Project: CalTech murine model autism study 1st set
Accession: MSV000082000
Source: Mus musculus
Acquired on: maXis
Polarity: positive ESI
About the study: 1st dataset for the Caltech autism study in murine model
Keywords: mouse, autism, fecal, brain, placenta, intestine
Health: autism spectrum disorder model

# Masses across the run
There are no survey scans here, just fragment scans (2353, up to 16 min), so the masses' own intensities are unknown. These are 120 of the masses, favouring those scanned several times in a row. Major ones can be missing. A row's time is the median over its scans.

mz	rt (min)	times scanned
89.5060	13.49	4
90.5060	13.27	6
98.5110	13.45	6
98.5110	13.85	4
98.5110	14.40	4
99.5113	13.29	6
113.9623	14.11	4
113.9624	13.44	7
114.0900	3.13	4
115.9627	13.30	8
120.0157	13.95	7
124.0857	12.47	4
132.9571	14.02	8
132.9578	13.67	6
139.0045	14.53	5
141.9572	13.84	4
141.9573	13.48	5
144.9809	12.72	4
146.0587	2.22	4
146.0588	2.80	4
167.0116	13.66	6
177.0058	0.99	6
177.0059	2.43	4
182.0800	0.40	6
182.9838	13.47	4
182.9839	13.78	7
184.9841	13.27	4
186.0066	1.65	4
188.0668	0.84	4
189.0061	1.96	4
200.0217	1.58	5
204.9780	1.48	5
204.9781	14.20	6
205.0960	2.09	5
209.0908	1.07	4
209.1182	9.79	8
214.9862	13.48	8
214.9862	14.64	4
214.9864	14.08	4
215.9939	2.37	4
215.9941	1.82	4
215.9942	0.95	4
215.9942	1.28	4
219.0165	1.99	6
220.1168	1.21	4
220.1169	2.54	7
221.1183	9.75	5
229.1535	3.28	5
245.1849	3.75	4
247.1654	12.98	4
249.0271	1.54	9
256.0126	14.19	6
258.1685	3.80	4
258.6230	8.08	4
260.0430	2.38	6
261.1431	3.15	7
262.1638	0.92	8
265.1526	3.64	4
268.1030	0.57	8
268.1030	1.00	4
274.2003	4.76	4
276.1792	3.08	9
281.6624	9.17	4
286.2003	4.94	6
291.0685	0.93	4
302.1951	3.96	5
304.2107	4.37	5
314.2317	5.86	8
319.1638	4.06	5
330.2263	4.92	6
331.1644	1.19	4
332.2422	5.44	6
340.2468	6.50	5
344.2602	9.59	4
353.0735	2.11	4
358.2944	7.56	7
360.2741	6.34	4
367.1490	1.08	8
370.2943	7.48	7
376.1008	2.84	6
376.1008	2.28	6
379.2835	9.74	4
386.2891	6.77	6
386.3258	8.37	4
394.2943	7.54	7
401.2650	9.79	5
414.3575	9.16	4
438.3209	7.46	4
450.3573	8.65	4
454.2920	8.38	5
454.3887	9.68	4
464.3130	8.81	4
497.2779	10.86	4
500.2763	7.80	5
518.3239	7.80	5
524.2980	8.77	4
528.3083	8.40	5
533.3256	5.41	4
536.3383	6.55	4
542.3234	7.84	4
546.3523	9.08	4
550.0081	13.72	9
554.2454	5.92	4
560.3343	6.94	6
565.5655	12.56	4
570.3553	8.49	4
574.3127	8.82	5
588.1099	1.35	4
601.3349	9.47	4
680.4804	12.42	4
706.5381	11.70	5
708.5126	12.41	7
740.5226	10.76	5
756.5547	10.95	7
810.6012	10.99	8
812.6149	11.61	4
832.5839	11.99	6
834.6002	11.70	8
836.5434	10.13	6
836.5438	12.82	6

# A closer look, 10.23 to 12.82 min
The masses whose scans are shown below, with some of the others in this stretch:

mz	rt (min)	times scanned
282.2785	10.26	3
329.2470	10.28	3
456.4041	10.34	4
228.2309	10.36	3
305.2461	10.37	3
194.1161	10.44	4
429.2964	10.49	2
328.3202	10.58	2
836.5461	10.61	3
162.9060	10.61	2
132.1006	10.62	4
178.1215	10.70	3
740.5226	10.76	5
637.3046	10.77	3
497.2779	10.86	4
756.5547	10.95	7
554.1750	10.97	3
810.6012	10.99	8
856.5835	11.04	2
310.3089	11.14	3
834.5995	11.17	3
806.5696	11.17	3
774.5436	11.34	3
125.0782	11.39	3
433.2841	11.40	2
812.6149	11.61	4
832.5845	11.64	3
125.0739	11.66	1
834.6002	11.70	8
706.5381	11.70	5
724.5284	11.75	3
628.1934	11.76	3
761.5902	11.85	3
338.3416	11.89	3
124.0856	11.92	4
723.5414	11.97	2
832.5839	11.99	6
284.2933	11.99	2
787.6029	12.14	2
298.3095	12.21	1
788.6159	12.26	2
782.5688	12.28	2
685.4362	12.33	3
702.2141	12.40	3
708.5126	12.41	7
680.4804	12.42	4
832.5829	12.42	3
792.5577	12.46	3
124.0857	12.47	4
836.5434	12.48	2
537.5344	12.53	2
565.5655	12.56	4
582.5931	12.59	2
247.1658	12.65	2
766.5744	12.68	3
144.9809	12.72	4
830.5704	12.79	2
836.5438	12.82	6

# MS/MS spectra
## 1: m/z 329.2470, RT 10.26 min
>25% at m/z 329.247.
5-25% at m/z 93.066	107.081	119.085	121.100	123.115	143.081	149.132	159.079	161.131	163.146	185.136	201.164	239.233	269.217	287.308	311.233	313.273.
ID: The ion is C22H33O2+.

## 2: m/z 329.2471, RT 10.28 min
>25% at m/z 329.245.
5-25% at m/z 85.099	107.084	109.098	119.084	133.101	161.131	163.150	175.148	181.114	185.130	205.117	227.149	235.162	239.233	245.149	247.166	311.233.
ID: Best ion formula, uncertain: C22H33O2+.

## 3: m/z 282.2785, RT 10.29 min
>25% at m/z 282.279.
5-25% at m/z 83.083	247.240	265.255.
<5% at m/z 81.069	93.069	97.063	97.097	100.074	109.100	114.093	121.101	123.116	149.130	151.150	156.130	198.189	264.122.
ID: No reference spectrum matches. No confident formula. Precursor loses H2O + NH3 to 247.240. Fragments with one fitting formula: 123.116 C9H15+, 109.100 C8H13+, 81.069 C6H9+.

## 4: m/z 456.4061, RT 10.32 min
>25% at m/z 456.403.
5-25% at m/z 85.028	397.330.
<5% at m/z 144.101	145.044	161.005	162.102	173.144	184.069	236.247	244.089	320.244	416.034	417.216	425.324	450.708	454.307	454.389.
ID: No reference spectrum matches. No confident formula. Precursor loses C3H9N to 397.330. Fragments with one fitting formula: 85.028 C4H5O2+.

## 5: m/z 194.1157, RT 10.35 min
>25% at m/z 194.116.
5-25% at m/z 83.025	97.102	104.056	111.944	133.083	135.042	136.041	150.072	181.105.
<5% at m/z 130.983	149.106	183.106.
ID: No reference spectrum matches. No confident formula. Precursor loses C3H9N to 135.042. Fragments with one fitting formula: 149.106 C9H13N2+.

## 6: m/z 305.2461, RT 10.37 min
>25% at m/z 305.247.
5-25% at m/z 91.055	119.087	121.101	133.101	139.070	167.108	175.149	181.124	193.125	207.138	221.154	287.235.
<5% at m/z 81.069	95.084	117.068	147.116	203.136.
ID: The ion is C20H33O2+.

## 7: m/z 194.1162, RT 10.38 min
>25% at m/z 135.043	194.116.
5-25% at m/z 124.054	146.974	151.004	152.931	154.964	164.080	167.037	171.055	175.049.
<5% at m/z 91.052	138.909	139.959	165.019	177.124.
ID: The ion is C11H16NO2+. A better scan would help confirm this.

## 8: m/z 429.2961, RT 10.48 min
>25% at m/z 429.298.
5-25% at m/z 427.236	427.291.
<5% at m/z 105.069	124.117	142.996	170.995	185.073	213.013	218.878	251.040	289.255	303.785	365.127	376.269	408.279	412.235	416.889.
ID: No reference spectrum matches. No confident formula. Fragments with one fitting formula: 142.996 C5H3O5+, 105.069 C8H9+.

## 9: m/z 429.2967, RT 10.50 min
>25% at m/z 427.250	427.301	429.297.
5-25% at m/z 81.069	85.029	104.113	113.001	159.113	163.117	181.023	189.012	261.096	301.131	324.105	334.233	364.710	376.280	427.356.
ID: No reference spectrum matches. No confident formula. Fragments with one fitting formula: 81.069 C6H9+.

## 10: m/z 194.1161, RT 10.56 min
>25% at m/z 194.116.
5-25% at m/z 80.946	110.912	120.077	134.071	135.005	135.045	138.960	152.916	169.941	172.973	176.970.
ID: Best ion formula, uncertain: C11H16NO2+. A better scan would help confirm this.

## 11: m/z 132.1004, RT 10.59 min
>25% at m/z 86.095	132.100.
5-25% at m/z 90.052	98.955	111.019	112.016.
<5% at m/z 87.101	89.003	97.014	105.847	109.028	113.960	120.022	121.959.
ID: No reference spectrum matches. No confident formula. Precursor loses CH2O2 to 86.095. Fragments with one fitting formula: 86.095 C5H12N+. Possible markers: 86.095 (leucine or isoleucine immonium).

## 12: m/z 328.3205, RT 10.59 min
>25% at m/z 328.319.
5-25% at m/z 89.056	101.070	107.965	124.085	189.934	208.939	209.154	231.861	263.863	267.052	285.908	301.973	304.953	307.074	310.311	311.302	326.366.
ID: Best ion formula, uncertain: C20H42NO2+.

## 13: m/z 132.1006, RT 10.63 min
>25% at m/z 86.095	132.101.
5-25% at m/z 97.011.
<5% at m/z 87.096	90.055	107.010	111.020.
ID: [M+H]+ of C6H13NO2; probably Leucine, CC(C)CC(N)C(=O)O or a near isomer. Likely class: Carboxylic acids and derivatives.

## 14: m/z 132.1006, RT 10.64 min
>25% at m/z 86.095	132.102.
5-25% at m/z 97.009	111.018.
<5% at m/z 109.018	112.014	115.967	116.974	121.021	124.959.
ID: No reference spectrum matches. No confident formula. Precursor loses CH2O2 to 86.095. Fragments with one fitting formula: 86.095 C5H12N+. Possible markers: 86.095 (leucine or isoleucine immonium).

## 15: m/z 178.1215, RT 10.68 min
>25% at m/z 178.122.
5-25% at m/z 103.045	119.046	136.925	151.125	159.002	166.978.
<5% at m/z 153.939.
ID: The ion is C11H16NO+. A better scan would help confirm this.

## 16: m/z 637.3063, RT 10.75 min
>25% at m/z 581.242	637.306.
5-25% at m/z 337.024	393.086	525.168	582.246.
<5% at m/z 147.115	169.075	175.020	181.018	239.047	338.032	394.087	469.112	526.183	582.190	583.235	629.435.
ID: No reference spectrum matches. No confident formula. Precursor loses C4H8 to 581.242. Fragments with one fitting formula: 147.115 C11H15+.

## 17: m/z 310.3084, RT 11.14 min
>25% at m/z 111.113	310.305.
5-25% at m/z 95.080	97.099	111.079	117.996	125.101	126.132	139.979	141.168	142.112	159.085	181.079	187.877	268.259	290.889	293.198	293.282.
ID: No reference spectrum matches. No confident formula. Precursor loses NH3 to 293.282.

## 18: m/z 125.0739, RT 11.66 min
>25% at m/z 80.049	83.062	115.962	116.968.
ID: Likely inorganic or metal-containing ion. A better scan would help confirm this.

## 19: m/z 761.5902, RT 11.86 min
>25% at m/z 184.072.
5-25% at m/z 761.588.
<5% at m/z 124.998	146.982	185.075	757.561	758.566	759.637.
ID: Probably PC 34:1, C42H82NO8P, as [M+H]+. What was isolated is the M+1 isotope of that ion.

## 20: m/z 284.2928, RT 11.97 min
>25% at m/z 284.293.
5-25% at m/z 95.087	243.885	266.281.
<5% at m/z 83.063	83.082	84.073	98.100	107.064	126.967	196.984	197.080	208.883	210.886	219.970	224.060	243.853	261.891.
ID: Best ion formula, uncertain: C18H38NO+. A better scan would help confirm this.

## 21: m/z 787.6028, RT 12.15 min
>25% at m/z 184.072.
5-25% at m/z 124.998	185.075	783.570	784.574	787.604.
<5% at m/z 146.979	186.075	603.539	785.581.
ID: The ion is C44H85NO8P+. What was isolated is the M+1 isotope of that ion.

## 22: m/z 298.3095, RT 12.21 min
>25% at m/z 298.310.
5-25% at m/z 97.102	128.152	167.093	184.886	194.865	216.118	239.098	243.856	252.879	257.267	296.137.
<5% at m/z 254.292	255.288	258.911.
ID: Best ion formula, uncertain: C19H40NO+.

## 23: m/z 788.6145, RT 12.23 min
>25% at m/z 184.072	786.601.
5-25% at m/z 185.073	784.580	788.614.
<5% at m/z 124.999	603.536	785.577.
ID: C44H87NO8P+; most likely C44H86NO8P as [M+H]+. No structure assigned. Likely class: Glycerophospholipids. A better scan would help confirm this.

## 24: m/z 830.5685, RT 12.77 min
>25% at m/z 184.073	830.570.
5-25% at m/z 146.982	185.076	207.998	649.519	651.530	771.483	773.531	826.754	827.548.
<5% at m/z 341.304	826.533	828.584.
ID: C48H81NO8P+; most likely C48H80NO8P as [M+H]+. No structure assigned. Likely class: Glycerophospholipids.

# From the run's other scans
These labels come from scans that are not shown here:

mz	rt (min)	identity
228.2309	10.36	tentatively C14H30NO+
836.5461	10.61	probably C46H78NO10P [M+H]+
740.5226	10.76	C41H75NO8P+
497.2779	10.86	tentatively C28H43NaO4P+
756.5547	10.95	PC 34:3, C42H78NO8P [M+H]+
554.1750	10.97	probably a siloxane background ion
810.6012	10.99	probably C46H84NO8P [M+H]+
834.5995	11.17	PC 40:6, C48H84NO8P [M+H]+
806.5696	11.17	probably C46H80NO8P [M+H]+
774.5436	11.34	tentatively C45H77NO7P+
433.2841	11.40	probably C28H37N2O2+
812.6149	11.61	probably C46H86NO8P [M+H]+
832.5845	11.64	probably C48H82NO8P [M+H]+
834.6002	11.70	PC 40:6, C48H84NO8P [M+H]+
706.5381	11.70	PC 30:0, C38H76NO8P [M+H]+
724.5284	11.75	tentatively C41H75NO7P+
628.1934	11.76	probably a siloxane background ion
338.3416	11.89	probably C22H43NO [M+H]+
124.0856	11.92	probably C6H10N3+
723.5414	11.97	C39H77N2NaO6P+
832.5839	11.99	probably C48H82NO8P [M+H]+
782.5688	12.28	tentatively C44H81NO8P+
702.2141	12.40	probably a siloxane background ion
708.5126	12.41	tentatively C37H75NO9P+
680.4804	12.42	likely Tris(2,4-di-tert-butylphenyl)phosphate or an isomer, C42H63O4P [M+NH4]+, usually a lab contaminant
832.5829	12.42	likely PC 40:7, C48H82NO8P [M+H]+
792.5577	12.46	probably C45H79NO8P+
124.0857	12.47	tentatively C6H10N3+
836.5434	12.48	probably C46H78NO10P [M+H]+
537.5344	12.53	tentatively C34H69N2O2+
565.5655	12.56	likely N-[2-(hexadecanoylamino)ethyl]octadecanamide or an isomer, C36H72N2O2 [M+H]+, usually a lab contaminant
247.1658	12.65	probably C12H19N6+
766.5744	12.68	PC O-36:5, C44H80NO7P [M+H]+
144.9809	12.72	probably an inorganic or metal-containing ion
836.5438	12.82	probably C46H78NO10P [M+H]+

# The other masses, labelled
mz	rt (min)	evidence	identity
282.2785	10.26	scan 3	unknown
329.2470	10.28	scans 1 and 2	probably C22H33O2+
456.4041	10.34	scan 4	unknown
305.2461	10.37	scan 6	probably C20H33O2+
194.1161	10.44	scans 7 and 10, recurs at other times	probably C11H16NO2+ (perhaps background, or a peak's tail)
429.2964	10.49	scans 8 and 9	unknown
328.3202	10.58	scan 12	tentatively C20H42NO2+
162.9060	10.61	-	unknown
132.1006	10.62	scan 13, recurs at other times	likely Leucine or an isomer, C6H13NO2 [M+H]+ (perhaps background, or a peak's tail)
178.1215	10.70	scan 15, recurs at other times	probably C11H16NO+ (perhaps background, or a peak's tail)
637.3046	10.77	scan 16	unknown
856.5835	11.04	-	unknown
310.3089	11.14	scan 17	unknown
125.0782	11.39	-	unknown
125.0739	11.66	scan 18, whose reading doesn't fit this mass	unknown
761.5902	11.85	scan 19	perhaps an isotope peak of C42H83NO8P+
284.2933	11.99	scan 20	tentatively C18H38NO+
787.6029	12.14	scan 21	perhaps an isotope peak of C44H85NO8P+
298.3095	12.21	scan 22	tentatively C19H40NO+
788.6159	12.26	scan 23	probably C44H86NO8P [M+H]+
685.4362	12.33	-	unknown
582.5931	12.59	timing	probably [M+NH4]+ of the molecule that gives 565.5655 (likely N-[2-(hexadecanoylamino)ethyl]octadecanamide or an isomer), usually a lab contaminant
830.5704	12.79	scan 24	probably C48H80NO8P [M+H]+

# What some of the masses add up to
- At 12.56 min, 2 masses probably come from one molecule, likely N-[2-(hexadecanoylamino)ethyl]octadecanamide or an isomer (C36H72N2O2), usually a lab contaminant: 565.5655 [M+H]+ and 582.5931 [M+NH4]+.